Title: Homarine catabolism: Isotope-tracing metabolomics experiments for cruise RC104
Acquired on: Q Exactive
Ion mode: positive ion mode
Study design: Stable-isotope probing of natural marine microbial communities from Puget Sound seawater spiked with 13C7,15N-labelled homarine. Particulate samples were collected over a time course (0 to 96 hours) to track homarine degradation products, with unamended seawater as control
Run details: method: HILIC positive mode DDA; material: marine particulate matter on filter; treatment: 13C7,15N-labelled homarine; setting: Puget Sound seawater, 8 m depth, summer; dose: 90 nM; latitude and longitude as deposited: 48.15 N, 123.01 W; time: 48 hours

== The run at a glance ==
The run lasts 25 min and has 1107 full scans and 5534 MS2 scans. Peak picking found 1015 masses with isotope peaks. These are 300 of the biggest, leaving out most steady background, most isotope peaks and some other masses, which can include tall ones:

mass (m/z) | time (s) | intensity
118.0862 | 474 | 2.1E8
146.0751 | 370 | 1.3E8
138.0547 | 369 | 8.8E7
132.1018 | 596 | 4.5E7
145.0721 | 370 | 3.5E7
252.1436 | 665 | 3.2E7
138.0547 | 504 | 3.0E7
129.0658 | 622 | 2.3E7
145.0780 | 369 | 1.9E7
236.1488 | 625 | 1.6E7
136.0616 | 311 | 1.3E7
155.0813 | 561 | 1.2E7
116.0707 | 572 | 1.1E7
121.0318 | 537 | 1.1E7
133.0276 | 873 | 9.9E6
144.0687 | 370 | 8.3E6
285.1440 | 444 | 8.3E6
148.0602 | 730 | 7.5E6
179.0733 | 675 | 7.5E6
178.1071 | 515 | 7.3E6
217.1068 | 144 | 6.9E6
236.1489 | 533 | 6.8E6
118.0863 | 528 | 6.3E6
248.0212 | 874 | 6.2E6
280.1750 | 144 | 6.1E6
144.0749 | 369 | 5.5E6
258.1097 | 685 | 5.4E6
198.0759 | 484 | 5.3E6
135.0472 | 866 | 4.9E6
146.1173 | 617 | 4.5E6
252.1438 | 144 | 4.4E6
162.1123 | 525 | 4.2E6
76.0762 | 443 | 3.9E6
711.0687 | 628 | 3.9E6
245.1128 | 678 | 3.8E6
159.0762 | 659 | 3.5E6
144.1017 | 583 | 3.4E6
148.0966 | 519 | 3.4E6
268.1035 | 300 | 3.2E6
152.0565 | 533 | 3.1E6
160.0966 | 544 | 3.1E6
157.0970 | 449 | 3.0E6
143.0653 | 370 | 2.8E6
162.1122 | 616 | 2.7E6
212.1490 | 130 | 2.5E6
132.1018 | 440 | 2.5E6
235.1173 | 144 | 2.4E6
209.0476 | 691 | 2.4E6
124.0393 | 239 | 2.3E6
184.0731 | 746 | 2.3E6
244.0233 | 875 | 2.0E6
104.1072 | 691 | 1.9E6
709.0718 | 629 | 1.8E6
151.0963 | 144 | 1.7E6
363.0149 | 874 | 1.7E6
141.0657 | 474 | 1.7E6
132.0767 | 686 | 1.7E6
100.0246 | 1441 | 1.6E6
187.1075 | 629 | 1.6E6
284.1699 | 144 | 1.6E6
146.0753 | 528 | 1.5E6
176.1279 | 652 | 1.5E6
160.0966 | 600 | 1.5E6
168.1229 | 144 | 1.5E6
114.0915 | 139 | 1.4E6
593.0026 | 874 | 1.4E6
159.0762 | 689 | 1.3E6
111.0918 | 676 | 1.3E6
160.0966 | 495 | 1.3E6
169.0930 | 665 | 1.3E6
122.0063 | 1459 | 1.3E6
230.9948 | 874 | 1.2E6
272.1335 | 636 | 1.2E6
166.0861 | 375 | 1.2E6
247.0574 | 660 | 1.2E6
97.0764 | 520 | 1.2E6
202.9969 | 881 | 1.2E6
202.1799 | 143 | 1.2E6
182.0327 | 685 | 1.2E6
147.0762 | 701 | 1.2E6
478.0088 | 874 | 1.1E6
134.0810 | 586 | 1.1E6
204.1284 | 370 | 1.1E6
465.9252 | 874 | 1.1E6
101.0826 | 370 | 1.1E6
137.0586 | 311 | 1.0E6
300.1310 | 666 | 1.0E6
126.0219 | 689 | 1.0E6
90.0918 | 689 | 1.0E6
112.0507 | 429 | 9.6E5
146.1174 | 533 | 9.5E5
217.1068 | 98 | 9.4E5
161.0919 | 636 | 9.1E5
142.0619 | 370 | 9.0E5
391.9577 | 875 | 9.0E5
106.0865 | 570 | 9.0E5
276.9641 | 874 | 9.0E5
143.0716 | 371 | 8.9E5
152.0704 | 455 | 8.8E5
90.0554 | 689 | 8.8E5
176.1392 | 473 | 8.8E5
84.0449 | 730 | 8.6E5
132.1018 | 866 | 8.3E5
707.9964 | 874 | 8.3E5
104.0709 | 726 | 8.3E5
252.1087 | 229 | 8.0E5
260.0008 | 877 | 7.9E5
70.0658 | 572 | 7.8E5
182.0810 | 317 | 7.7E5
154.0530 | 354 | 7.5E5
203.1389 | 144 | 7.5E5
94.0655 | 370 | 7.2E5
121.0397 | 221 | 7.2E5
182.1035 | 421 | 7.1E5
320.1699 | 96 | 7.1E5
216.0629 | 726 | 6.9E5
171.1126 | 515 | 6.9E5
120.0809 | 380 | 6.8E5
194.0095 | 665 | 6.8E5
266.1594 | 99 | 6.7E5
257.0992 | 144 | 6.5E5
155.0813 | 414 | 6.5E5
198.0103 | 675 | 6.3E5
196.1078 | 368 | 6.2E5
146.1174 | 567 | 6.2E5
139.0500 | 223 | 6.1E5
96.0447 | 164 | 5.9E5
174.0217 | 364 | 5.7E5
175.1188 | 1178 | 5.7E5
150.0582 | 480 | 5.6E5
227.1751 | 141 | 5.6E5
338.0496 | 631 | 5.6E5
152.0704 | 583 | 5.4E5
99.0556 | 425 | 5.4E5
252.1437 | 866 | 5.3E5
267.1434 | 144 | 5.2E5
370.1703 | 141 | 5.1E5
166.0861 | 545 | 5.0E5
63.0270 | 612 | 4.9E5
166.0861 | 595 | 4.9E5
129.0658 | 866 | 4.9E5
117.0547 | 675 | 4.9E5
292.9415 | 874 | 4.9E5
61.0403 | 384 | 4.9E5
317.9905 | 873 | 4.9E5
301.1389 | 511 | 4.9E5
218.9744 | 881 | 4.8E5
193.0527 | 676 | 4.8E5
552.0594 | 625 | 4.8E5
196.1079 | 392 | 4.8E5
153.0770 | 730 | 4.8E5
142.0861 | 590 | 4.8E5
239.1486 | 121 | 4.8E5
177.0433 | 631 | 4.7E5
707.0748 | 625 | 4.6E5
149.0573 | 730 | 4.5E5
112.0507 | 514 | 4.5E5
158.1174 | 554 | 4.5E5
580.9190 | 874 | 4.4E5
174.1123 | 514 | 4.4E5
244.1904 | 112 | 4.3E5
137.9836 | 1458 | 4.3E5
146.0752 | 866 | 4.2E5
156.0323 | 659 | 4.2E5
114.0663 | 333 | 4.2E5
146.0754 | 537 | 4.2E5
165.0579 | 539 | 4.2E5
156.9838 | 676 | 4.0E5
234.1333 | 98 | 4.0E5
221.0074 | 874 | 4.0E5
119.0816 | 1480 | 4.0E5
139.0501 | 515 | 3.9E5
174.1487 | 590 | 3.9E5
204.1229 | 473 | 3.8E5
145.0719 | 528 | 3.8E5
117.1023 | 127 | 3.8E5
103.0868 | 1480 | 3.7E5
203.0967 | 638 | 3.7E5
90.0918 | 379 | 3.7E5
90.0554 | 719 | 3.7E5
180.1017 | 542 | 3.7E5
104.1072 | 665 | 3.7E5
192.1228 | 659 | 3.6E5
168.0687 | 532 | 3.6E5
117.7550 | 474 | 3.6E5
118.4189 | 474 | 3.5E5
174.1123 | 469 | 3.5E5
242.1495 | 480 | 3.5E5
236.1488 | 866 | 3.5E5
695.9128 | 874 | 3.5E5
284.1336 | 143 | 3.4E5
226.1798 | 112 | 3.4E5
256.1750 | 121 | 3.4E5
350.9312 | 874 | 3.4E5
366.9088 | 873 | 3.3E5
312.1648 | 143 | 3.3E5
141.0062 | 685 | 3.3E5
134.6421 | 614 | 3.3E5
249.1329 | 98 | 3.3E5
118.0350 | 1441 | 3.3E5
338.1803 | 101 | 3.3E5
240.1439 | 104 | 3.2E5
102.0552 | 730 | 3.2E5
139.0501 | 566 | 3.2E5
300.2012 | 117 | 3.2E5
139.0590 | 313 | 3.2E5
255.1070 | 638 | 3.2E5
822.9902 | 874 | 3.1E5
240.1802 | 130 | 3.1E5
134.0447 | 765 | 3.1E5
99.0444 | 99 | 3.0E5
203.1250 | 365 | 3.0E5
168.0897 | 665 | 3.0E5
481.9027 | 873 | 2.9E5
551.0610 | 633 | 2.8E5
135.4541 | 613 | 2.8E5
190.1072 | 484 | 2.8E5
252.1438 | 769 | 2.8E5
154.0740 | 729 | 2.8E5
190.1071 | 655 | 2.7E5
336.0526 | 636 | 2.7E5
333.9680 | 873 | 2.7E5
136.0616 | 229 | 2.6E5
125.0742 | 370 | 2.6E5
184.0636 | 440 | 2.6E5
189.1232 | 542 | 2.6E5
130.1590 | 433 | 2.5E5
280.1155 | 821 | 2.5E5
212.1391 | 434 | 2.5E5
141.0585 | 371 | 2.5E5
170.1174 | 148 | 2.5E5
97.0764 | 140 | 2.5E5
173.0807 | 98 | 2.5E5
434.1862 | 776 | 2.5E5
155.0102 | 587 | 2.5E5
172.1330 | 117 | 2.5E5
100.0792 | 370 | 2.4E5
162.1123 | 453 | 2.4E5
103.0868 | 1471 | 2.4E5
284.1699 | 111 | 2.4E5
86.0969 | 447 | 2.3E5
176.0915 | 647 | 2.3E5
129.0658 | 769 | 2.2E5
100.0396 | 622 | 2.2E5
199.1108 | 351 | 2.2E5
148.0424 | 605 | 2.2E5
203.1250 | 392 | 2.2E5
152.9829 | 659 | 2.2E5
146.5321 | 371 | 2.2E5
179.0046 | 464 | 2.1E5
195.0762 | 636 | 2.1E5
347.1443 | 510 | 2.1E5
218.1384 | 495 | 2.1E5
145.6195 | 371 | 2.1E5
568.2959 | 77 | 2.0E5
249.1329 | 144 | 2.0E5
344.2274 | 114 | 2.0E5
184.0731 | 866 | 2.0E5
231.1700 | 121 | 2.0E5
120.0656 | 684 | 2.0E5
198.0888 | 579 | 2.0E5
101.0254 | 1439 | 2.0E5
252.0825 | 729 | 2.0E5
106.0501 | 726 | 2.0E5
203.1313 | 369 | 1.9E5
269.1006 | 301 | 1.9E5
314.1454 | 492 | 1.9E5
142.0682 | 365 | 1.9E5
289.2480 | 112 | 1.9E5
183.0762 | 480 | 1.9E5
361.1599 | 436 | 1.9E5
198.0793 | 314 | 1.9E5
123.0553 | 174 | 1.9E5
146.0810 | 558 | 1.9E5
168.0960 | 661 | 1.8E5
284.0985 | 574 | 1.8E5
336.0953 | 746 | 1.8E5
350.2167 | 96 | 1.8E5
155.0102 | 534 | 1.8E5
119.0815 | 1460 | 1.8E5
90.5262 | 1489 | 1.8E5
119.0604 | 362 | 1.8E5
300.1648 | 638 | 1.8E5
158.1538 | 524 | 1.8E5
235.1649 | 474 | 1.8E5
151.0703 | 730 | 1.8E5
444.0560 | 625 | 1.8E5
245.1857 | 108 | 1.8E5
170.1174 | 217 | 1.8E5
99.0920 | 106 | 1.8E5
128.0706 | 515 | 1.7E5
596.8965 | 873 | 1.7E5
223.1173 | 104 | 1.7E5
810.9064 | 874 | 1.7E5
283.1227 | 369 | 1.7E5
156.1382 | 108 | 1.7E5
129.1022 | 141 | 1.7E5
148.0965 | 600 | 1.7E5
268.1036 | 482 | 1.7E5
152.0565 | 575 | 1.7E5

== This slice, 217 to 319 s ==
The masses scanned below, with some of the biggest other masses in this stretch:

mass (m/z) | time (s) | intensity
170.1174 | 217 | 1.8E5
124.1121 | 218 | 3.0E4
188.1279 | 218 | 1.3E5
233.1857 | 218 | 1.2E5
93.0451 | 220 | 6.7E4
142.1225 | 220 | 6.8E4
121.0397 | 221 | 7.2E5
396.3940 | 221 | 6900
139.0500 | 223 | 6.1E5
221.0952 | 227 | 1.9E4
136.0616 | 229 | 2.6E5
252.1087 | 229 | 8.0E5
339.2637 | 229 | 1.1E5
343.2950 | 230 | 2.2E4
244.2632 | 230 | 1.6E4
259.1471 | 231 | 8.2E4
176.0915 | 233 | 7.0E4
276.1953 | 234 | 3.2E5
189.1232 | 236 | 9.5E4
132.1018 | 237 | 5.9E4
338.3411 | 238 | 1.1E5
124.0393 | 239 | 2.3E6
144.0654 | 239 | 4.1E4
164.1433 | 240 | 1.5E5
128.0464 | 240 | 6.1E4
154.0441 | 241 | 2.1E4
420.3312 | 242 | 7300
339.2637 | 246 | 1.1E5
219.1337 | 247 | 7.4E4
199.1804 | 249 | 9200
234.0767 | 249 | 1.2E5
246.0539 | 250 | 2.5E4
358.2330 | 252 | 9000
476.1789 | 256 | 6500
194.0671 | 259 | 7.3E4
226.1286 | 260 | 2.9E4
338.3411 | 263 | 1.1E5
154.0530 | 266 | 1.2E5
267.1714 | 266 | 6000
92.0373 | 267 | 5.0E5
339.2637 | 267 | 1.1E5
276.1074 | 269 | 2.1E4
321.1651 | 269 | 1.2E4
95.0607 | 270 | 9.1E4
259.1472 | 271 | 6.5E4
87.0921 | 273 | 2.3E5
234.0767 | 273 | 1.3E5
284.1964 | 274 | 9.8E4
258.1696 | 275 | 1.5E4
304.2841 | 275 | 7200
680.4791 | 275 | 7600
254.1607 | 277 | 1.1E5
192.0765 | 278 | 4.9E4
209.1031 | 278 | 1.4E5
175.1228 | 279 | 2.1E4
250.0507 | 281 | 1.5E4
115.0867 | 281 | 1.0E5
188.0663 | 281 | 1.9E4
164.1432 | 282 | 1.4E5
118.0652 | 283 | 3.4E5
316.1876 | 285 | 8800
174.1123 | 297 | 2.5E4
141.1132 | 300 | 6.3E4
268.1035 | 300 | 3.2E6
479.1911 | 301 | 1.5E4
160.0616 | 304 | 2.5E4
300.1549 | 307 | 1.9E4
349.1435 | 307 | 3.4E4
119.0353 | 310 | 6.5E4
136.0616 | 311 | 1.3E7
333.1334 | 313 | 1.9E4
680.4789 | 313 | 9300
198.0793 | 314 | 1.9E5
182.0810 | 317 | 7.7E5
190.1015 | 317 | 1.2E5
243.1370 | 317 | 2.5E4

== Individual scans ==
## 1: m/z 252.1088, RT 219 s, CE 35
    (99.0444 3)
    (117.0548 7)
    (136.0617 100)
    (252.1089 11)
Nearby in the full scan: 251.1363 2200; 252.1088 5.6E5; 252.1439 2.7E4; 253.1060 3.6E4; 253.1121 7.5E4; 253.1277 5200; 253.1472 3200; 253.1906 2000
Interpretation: Neutral formula C10H13N5O3 ([M+H]+); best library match Deoxyadenosine, SMILES Nc1ncnc2c1ncn2C1CC(O)C(CO)O1.
Peaks: 99.0444 C5H7O2+ (C5H7N5O lost) | 117.0548 C5H9O3+ from *C1CC(O)C(CO)O1 | 136.0617 C5H6N5+ protonated adenine | 252.1089 C10H14N5O3+ precursor

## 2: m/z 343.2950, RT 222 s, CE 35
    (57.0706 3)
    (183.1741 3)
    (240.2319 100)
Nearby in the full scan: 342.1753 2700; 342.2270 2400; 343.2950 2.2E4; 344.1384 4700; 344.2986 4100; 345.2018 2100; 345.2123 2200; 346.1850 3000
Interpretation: C19H39N2O3, seen as [M]+. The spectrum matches Lauramidopropyl betaine, CCCCCCCCCCCC(=O)NCCC[N+](C)(C)CC(=O)O (MSI level 2). Chain, branch and double-bond positions are not determined. Compound class: Carboxylic acids and derivatives.
Peaks: 57.0706 C4H9+ | 240.2319 C15H30NO+ (C4H9NO2 lost)

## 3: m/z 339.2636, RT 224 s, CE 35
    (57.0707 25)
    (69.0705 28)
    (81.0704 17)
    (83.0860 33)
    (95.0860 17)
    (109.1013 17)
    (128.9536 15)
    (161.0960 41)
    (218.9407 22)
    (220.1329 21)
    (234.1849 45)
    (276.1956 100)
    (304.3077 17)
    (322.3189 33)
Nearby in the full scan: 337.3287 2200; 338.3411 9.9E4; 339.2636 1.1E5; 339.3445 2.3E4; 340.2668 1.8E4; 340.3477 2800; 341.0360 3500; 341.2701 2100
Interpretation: Small ions: 109.1013 C8H13+, 95.0860 C7H11+, 83.0860 C6H11+, 81.0704 C6H9+, 69.0705 C5H9+.

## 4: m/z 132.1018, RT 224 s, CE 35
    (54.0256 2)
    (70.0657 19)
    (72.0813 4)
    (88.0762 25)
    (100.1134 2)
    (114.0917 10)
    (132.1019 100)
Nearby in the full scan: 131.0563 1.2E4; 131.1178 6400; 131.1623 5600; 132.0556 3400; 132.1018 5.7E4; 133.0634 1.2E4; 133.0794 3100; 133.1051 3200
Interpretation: Composition C6H14NO2+; not identified further. Confidence 1.00.
Peaks: 70.0657 C4H8N+ (C2H6O2 lost) | 72.0813 C4H10N+ (C2H4O2 lost) | 88.0762 C4H10NO+ (C2H4O lost) | 114.0917 C6H12NO+ (H2O lost) | 132.1019 C6H14NO2+ precursor

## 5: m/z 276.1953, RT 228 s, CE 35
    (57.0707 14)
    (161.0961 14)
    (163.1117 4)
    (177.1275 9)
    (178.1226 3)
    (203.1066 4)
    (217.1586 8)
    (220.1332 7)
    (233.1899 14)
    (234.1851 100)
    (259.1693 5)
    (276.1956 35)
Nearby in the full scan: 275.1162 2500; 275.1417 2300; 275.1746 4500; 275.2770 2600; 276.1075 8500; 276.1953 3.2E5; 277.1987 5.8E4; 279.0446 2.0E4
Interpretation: Composition C17H26NO2+; not identified further. Confidence 0.93.
Peaks: 57.0707 C4H9+ | 161.0961 C11H13O+ (C6H13NO lost) | 177.1275 C12H17O+ (C5H9NO lost) | 203.1066 C13H15O2+ (C4H11N lost) | 217.1586 C15H21O+ (C2H5NO lost) | 220.1332 C13H18NO2+ (C4H8 lost) | 233.1899 C16H25O+ (HNCO lost) | 234.1851 C15H24NO+ (C2H2O lost) | 259.1693 C17H23O2+ (NH3 lost) | 276.1956 C17H26NO2+ precursor

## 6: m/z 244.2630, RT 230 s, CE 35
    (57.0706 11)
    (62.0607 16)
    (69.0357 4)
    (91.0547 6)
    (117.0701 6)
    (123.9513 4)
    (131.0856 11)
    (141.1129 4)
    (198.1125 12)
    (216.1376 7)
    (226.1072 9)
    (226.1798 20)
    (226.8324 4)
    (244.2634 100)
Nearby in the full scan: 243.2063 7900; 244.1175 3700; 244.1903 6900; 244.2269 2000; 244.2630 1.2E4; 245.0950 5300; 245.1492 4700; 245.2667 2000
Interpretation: Ion C15H34NO+, likely [M+H]+ of C15H33NO; structure open. The spectrum may be mixed.

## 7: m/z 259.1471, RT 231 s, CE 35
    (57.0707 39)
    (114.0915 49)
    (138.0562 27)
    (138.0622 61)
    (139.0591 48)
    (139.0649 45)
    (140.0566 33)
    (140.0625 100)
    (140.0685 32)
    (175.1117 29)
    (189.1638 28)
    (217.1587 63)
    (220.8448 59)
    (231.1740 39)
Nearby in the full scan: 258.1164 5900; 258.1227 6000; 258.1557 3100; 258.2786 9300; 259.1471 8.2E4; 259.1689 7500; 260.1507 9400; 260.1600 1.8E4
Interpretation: Small ions: 114.0915 C6H12NO+.

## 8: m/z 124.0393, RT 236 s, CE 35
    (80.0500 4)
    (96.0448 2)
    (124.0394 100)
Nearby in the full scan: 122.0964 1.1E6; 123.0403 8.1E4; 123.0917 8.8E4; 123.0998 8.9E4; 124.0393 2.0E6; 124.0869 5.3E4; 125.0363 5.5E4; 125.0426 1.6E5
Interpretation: Tentatively nicotinic acid, O=C(O)c1cccnc1 (C6H5NO2, [M+H]+). Confidence 0.65. Likely class: Pyridines and derivatives.
Structure candidates for C6H5NO2 [M+H]+, most likely first: nicotinic acid, O=C(O)c1cccnc1 (0.65) | Isonicotinic acid, O=C(O)c1ccncc1 (0.18) | something else (0.17)
Peaks: 80.0500 C5H6N+ (CO2 lost) | 96.0448 C5H6NO+ (CO lost) | 124.0394 C6H6NO2+ precursor

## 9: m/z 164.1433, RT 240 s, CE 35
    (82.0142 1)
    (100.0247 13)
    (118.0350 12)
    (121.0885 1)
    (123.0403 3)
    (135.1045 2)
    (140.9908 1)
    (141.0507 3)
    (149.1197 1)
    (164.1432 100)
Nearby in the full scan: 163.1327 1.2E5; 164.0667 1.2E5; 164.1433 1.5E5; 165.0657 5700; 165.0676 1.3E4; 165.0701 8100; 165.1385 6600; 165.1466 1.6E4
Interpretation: Tentative composition C11H18N+.

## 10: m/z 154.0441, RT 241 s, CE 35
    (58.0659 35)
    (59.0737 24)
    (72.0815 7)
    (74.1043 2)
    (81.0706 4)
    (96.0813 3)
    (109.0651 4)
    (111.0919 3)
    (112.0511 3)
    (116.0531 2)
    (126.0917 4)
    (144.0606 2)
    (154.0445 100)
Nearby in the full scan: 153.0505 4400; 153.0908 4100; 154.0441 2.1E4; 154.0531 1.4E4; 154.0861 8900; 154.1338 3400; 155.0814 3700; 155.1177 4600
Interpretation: Small ions: 109.0651 C7H9O+. The spectrum may be mixed.

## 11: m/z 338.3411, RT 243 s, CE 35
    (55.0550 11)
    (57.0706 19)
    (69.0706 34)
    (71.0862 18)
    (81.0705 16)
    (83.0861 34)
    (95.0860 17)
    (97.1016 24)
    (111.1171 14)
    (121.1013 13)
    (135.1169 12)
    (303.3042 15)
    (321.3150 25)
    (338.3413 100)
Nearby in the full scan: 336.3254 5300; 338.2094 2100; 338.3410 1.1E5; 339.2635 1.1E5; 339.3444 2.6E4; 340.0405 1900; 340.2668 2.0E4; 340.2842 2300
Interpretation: Ion C22H44NO+, likely [M+H]+ of C22H43NO; structure open. Confidence 0.95. Likely class: Fatty Acyls.
Peaks: 55.0550 C4H7+ | 57.0706 C4H9+ | 69.0706 C5H9+ | 71.0862 C5H11+ | 81.0705 C6H9+ | 83.0861 C6H11+ | 95.0860 C7H11+ | 97.1016 C7H13+ | 111.1171 C8H15+ | 121.1013 C9H13+ | 135.1169 C10H15+ | 321.3150 C22H41O+ (NH3 lost) | 338.3413 C22H44NO+ precursor

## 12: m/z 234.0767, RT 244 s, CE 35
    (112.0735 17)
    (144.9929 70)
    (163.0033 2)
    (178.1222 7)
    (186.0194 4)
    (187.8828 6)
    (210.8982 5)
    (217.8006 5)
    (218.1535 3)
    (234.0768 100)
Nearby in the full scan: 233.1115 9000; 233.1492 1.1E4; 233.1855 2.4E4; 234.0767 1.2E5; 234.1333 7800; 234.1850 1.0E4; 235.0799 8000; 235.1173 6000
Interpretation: Tentatively C[N+](C)(CCO)CCCS(=O)(=O)[O-] (C7H17NO4S, [M+Na]+). Confidence 0.54.
Structure candidates for C7H17NO4S [M+Na]+, most likely first: C[N+](C)(CCO)CCCS(=O)(=O)[O-] (0.54) | something else (0.46)
Peaks: 112.0735 C4H11NNaO+ (C3H6O3S lost) | 144.9929 C3H6NaO3S+ (C4H11NO lost) | 234.0768 C7H17NNaO4S+ precursor

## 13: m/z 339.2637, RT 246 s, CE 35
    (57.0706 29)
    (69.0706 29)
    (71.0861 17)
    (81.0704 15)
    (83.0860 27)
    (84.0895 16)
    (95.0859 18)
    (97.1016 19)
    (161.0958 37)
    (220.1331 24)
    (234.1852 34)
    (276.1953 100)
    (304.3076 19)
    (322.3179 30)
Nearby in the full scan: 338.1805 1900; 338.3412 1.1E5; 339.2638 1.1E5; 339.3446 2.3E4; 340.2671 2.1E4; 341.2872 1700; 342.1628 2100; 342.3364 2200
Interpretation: Small ions: 97.1016 C7H13+, 95.0859 C7H11+, 83.0860 C6H11+, 81.0704 C6H9+, 71.0861 C5H11+.

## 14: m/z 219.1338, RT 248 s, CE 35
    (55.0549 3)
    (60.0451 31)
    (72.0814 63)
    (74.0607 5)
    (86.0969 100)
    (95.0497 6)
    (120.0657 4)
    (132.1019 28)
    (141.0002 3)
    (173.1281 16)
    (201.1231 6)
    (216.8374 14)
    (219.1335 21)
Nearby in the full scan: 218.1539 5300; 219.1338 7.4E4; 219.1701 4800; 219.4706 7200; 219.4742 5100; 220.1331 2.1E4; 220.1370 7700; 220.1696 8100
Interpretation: Ion C9H19N2O4+, likely [M+H]+ of C9H18N2O4; structure open. Confidence 0.98.
Peaks: 60.0451 C2H6NO+ (C7H13NO3 lost) | 72.0814 C4H10N+ (C5H9NO4 lost) | 74.0607 C3H8NO+ (C6H11NO3 lost) | 86.0969 C5H12N+ (C4H7NO4 lost) | 95.0497 C6H7O+ | 132.1019 C6H14NO2+ (C3H5NO2 lost) | 173.1281 C8H17N2O2+ (CH2O2 lost) | 201.1231 C9H17N2O3+ (H2O lost) | 219.1335 C9H19N2O4+ precursor

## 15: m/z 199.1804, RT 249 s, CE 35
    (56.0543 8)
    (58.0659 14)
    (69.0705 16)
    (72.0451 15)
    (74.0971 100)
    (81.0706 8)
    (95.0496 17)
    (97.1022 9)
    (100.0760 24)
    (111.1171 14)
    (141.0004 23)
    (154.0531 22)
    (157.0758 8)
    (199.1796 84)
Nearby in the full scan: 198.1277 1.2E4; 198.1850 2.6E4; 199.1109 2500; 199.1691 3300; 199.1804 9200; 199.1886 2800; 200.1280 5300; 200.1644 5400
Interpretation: Formula candidates: C11H23N2O+, score 0.67. The first would be C11H22N2O as [M+H]+. Under C11H23N2O+: assigned ions: 111.1171 C8H15+, 100.0760 C5H10NO+, 97.1022 C7H13+, 95.0496 C6H7O+, 81.0706 C6H9+, 74.0971 C4H12N+, 72.0451 C3H6NO+, 69.0705 C5H9+, 58.0659 C3H8N+. The spectrum may be mixed.

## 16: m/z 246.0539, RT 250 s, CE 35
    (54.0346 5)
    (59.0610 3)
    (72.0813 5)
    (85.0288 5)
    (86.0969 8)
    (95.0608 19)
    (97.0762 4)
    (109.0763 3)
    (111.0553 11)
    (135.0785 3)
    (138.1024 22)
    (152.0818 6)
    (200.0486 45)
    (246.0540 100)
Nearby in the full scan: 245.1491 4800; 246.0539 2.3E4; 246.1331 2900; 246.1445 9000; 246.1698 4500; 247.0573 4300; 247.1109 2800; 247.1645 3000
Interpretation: Tentative composition C8H12N3O4S+. Confidence 0.51.
Peaks: 54.0346 C3H4N+ (C5H8N2O4S lost) | 59.0610 C2H7N2+ (C6H5NO4S lost) | 72.0813 C4H10N+ (C4H2N2O4S lost) | 85.0288 C4H5O2+ (C4H7N3O2S lost) | 86.0969 C5H12N+ (C3N2O4S lost) | 95.0608 C5H7N2+ (C3H5NO4S lost) | 97.0762 C5H9N2+ (C3H3NO4S lost) | 109.0763 C6H9N2+ (C2H3NO4S lost) | 111.0553 C5H7N2O+ (C3H5NO3S lost) | 138.1024 C7H12N3+ (CO4S lost) | 152.0818 C7H10N3O+ (CH2O3S lost) | 200.0486 C7H10N3O2S+ (CH2O2 lost) | 246.0540 C8H12N3O4S+ precursor

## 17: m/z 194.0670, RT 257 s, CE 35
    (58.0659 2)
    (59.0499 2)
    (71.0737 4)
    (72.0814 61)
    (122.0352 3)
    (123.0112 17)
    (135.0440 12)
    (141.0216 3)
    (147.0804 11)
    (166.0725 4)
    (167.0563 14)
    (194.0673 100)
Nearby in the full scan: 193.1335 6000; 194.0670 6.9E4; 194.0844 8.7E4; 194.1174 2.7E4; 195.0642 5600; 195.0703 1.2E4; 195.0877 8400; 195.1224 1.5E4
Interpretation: Tentative composition C7H8N5O2+. This spectrum alone may not be enough to confirm it. The spectrum may be mixed.

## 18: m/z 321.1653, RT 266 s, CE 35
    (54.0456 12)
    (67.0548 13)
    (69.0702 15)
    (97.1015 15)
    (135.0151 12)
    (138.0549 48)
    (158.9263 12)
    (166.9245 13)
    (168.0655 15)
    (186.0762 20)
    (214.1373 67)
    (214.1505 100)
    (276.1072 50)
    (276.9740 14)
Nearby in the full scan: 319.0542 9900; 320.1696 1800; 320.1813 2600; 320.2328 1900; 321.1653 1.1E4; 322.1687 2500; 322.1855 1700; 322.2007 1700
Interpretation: Neutral losses: C2H7N to 276.1072. Small ions: 97.1015 C7H13+, 69.0702 C5H9+, 67.0548 C5H7+.

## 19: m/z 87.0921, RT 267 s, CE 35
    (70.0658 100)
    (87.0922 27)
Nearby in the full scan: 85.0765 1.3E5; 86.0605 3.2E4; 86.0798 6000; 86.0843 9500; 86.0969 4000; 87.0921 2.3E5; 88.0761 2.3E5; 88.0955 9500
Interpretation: Ion C4H11N2+, likely [M+H]+ of C4H10N2; structure open. Confidence 0.85.
Structure candidates for C4H10N2 [M+H]+, most likely first: 2-methylprop-1-ene-1,1-diamine, CC(C)=C(N)N (0.11) | 1-imino-2-methylpropan-2-amine, CC(C)(N)C=N (0.04) | but-3-ene-1,1-diamine, C=CCC(N)N (0.04) | 2-(methylideneamino)propan-2-amine, C=NC(C)(C)N (0.04) | pyrrolidin-3-amine, NC1CCNC1 (0.03) | something else (0.74)
Peaks: 70.0658 C4H8N+ (NH3 lost) | 87.0922 C4H11N2+ precursor

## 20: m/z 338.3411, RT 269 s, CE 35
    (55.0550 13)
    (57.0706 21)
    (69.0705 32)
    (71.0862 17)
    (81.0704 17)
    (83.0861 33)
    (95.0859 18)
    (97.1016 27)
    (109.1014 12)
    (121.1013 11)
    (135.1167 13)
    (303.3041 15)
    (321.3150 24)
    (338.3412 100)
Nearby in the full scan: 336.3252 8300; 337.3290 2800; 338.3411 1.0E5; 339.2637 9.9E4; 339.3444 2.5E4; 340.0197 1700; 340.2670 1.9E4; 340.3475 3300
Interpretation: Ion C22H44NO+, likely [M+H]+ of C22H43NO; structure open. Confidence 0.95.
Peaks: 55.0550 C4H7+ | 57.0706 C4H9+ | 69.0705 C5H9+ | 71.0862 C5H11+ | 81.0704 C6H9+ | 83.0861 C6H11+ | 95.0859 C7H11+ | 97.1016 C7H13+ | 109.1014 C8H13+ | 121.1013 C9H13+ | 135.1167 C10H15+ | 321.3150 C22H41O+ (NH3 lost) | 338.3412 C22H44NO+ precursor

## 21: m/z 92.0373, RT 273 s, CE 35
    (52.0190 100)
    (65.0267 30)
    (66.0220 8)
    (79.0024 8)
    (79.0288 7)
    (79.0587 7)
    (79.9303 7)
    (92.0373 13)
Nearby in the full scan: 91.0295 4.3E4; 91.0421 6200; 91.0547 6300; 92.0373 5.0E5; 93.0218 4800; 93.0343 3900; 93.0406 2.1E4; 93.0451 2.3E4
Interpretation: Neutral losses: HCN to 65.0267. Small ions: 79.0288 C4H3N2+.

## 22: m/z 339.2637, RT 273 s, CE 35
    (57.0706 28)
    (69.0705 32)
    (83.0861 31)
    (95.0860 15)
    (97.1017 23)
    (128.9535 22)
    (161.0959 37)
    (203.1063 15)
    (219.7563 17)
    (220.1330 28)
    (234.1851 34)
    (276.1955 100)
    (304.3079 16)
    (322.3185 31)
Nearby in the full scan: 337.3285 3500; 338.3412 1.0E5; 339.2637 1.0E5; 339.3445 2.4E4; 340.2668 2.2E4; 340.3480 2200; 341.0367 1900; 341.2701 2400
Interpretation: Formula candidates: C19H35N2O3+, score 0.70. The first would be C19H34N2O3 as [M+H]+. Under C19H35N2O3+: assigned product ions: 276.1955 C17H26NO2+, 234.1851 C15H24NO+, 161.0959 C11H13O+, 97.1017 C7H13+, 95.0860 C7H11+, 83.0861 C6H11+, 69.0705 C5H9+, 57.0706 C4H9+.

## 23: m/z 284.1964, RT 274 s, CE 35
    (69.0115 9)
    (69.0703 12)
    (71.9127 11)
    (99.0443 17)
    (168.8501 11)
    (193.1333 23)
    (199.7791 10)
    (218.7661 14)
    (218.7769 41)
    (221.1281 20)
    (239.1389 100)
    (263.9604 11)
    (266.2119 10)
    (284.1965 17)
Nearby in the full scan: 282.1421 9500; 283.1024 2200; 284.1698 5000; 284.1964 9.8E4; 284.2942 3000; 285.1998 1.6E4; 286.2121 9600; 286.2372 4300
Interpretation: Tentative composition C14H26N3O3+. A better scan would help confirm this. Confidence 0.84.
Peaks: 69.0703 C5H9+ | 99.0443 C5H7O2+ (C9H19N3O lost) | 193.1333 C11H17N2O+ (C3H9NO2 lost) | 221.1281 C12H17N2O2+ | 239.1389 C12H19N2O3+ (C2H7N lost) | 284.1965 C14H26N3O3+ precursor

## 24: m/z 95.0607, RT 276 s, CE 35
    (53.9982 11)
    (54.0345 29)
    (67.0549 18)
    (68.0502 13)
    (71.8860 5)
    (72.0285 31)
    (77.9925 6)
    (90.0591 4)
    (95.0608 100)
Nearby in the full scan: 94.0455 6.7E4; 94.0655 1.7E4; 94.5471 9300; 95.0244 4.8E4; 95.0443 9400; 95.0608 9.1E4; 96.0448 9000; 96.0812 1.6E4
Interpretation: Neutral losses: HCN to 68.0502. Small ions: 68.0502 C4H6N+, 67.0549 C5H7+.

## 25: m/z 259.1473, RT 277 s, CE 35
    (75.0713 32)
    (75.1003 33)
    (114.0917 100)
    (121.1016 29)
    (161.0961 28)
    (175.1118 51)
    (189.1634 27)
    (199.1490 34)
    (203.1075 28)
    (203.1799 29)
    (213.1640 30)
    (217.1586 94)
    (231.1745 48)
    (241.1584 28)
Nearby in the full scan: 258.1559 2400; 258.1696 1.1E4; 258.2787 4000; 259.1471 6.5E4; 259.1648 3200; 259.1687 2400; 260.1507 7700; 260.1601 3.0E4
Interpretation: Small ions: 121.1016 C9H13+, 114.0917 C6H12NO+.

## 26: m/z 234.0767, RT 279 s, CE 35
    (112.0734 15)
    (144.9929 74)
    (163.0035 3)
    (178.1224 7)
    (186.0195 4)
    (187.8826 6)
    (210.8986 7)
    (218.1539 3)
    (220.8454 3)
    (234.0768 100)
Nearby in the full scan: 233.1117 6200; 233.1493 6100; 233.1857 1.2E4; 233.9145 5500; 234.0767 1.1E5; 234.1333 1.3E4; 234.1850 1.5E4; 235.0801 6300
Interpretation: Tentatively C[N+](C)(CCO)CCCS(=O)(=O)[O-] (C7H17NO4S, [M+Na]+). Confidence 0.54. Likely class: Organic sulfonic acids and derivatives.
Structure candidates for C7H17NO4S [M+Na]+, most likely first: C[N+](C)(CCO)CCCS(=O)(=O)[O-] (0.54) | something else (0.46)
Peaks: 112.0734 C4H11NNaO+ (C3H6O3S lost) | 144.9929 C3H6NaO3S+ (C4H11NO lost) | 234.0768 C7H17NNaO4S+ precursor

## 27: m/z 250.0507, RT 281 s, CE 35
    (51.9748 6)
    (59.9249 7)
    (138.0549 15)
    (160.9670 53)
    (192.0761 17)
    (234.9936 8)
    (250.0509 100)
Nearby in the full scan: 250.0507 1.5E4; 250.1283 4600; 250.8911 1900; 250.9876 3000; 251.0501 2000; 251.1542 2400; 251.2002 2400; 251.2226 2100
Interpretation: Composition C7H17KNO4S+; not identified further. This ion alone may not settle the call.

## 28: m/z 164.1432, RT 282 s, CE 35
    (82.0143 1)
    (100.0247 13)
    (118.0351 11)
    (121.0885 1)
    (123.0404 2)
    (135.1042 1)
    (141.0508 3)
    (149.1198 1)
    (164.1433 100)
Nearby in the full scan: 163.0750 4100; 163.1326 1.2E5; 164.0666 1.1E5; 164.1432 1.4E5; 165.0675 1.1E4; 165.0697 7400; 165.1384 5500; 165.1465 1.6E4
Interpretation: Tentative composition C11H18N+. This spectrum alone may not be enough to confirm it.

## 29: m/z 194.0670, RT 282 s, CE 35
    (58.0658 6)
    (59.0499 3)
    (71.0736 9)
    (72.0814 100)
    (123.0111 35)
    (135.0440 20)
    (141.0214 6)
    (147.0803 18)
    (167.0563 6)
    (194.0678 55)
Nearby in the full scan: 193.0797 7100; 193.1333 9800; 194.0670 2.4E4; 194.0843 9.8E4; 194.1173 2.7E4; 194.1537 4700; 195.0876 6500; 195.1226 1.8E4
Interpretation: Tentative composition C7H8N5O2+. This spectrum alone may not be enough to confirm it. The spectrum may be mixed.

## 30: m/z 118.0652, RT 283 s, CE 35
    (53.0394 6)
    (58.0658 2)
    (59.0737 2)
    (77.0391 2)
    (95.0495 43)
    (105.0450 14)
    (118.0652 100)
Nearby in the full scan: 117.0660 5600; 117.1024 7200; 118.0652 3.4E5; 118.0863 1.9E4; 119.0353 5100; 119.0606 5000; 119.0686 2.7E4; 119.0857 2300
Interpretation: Tentative composition C8H8N+.

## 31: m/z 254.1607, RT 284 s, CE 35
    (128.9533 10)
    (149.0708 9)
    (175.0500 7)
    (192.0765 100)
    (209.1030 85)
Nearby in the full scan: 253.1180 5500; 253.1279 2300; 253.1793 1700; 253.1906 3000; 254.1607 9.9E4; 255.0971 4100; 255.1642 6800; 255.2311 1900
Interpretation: Neutral losses: C2H7N to 209.1030. Small ions: 149.0708 C8H9N2O+.

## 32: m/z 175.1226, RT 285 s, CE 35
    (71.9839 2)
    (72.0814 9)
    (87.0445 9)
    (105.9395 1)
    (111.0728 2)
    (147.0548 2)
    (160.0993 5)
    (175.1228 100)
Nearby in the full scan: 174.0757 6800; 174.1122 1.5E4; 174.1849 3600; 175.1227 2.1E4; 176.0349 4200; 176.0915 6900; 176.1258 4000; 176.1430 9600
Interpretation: Tentative composition C11H15N2+.

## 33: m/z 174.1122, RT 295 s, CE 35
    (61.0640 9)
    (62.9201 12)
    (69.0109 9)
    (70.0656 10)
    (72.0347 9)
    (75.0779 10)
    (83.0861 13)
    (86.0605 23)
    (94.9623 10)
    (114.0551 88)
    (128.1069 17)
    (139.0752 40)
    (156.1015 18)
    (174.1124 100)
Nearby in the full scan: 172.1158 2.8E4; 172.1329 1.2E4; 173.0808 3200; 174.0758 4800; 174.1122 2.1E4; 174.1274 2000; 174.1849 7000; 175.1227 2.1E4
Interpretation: Ion C8H16NO3+, likely [M+H]+ of C8H15NO3; structure open. Confidence 0.80.
Peaks: 61.0640 C3H9O+ (C5H7NO2 lost) | 70.0656 C4H8N+ (C4H8O3 lost) | 83.0861 C6H11+ (C2H5NO3 lost) | 86.0605 C4H8NO+ (C4H8O2 lost) | 114.0551 C5H8NO2+ (C3H8O lost) | 128.1069 C7H14NO+ (CH2O2 lost) | 139.0752 C8H11O2+ (H2O + NH3 lost) | 156.1015 C8H14NO2+ (H2O lost) | 174.1124 C8H16NO3+ precursor

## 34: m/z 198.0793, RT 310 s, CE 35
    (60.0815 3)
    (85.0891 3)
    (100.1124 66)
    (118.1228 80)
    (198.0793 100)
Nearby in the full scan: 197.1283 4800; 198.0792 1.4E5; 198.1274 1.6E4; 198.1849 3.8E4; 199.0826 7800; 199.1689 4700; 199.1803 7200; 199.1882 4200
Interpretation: Tentative composition C6H16NO4S+. Confidence 0.83. Likely class: Organic sulfuric acids and derivatives.
Peaks: 60.0815 C3H10N+ (C3H6O4S lost) | 100.1124 C6H14N+ (H2O4S lost) | 118.1228 C6H16NO+ (SO3 lost) | 198.0793 C6H16NO4S+ precursor

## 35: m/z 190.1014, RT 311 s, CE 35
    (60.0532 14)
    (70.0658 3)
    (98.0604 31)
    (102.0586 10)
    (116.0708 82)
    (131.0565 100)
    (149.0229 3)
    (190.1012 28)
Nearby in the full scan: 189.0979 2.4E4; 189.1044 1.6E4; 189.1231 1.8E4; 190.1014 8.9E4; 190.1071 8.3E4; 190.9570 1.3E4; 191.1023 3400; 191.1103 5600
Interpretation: Small ions: 98.0604 C5H8NO+.

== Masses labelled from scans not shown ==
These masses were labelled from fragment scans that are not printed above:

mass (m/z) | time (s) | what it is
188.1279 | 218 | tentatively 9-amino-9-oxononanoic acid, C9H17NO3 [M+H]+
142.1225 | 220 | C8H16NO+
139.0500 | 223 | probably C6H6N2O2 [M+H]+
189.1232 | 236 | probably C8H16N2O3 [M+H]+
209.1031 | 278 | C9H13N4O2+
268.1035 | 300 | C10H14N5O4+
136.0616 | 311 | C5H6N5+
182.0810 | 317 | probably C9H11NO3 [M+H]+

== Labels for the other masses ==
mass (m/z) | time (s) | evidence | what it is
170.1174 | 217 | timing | probably [M+H-H2O]+ of the molecule that gives 188.1279 (tentatively 9-amino-9-oxononanoic acid)
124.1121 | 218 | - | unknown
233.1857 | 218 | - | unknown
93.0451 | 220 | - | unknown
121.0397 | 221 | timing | probably [M+H-H2O]+ of the molecule that gives 139.0500 (C6H6N2O2)
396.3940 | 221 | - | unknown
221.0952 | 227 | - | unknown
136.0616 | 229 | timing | probably an in-source fragment of the molecule that gives 252.1087 (putatively Deoxyadenosine)
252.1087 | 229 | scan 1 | putatively Deoxyadenosine, C10H13N5O3 [M+H]+
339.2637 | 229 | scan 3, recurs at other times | unknown (perhaps background, or a peak's tail)
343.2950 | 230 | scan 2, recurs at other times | putatively Lauramidopropyl betaine or an isomer, C19H39N2O3 [M]+, usually a lab contaminant (perhaps background, or a peak's tail)
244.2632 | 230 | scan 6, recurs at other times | probably C15H33NO [M+H]+ (the spectrum may be mixed) (perhaps background, or a peak's tail)
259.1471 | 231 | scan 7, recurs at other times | unknown (perhaps background, or a peak's tail)
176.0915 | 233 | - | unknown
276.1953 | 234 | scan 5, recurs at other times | C17H26NO2+ (perhaps background, or a peak's tail)
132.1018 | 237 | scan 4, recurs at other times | C6H14NO2+ (perhaps background, or a peak's tail)
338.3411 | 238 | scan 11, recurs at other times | probably C22H43NO [M+H]+ (perhaps background, or a peak's tail)
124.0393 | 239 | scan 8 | tentatively nicotinic acid, C6H5NO2 [M+H]+
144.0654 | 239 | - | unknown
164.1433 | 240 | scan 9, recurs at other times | tentatively C11H18N+ (perhaps background, or a peak's tail)
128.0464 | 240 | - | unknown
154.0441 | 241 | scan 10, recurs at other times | unknown (perhaps background, or a peak's tail)
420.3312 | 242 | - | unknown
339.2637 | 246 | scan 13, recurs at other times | unknown (perhaps background, or a peak's tail)
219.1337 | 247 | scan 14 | probably C9H18N2O4 [M+H]+
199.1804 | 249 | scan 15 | unknown
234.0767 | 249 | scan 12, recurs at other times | tentatively C[N+](C)(CCO)CCCS(=O)(=O)[O-], C7H17NO4S [M+Na]+, usually a lab contaminant (perhaps background, or a peak's tail)
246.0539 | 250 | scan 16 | tentatively C8H12N3O4S+
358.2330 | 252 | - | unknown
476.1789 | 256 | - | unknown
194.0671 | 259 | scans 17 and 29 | tentatively C7H8N5O2+ (the spectrum may be mixed)
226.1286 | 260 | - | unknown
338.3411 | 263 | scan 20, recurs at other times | probably C22H43NO [M+H]+ (perhaps background, or a peak's tail)
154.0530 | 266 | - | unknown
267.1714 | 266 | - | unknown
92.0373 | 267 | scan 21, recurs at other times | unknown (perhaps background, or a peak's tail)
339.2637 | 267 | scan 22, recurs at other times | unknown (perhaps background, or a peak's tail)
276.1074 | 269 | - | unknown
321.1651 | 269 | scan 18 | unknown
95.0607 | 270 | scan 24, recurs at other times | unknown (perhaps background, or a peak's tail)
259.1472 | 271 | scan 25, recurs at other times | unknown (perhaps background, or a peak's tail)
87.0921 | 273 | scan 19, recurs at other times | probably C4H10N2 [M+H]+ (perhaps background, or a peak's tail)
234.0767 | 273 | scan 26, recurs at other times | tentatively C[N+](C)(CCO)CCCS(=O)(=O)[O-], C7H17NO4S [M+Na]+, usually a lab contaminant (perhaps background, or a peak's tail)
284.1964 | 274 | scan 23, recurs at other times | tentatively C14H26N3O3+ (perhaps background, or a peak's tail)
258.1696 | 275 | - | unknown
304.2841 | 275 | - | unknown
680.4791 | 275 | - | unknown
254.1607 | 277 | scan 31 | unknown
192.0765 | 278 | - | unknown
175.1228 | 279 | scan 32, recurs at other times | tentatively C11H15N2+ (perhaps background, or a peak's tail)
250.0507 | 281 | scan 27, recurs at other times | probably C7H17KNO4S+ (perhaps background, or a peak's tail)
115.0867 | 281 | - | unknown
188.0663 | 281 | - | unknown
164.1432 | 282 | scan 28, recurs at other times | tentatively C11H18N+ (perhaps background, or a peak's tail)
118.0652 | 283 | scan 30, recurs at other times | tentatively C8H8N+ (perhaps background, or a peak's tail)
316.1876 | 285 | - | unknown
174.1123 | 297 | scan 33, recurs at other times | probably C8H15NO3 [M+H]+ (perhaps background, or a peak's tail)
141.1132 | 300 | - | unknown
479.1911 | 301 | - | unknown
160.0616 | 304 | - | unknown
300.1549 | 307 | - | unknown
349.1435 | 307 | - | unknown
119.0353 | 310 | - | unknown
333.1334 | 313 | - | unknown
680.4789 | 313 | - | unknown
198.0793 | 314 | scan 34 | tentatively C6H16NO4S+
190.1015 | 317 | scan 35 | unknown
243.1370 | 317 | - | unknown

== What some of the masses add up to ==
- At 218 s, 2 masses probably come from one molecule, tentatively 9-amino-9-oxononanoic acid (C9H17NO3): 188.1279 [M+H]+ and 170.1174 [M+H-H2O]+.
- At 223 s, 2 masses probably come from one molecule, C6H6N2O2: 139.0500 [M+H]+ and 121.0397 [M+H-H2O]+.
- At 229 s, 2 masses probably come from one molecule, putatively Deoxyadenosine (C10H13N5O3): 252.1087 [M+H]+ and 136.0616 fragment.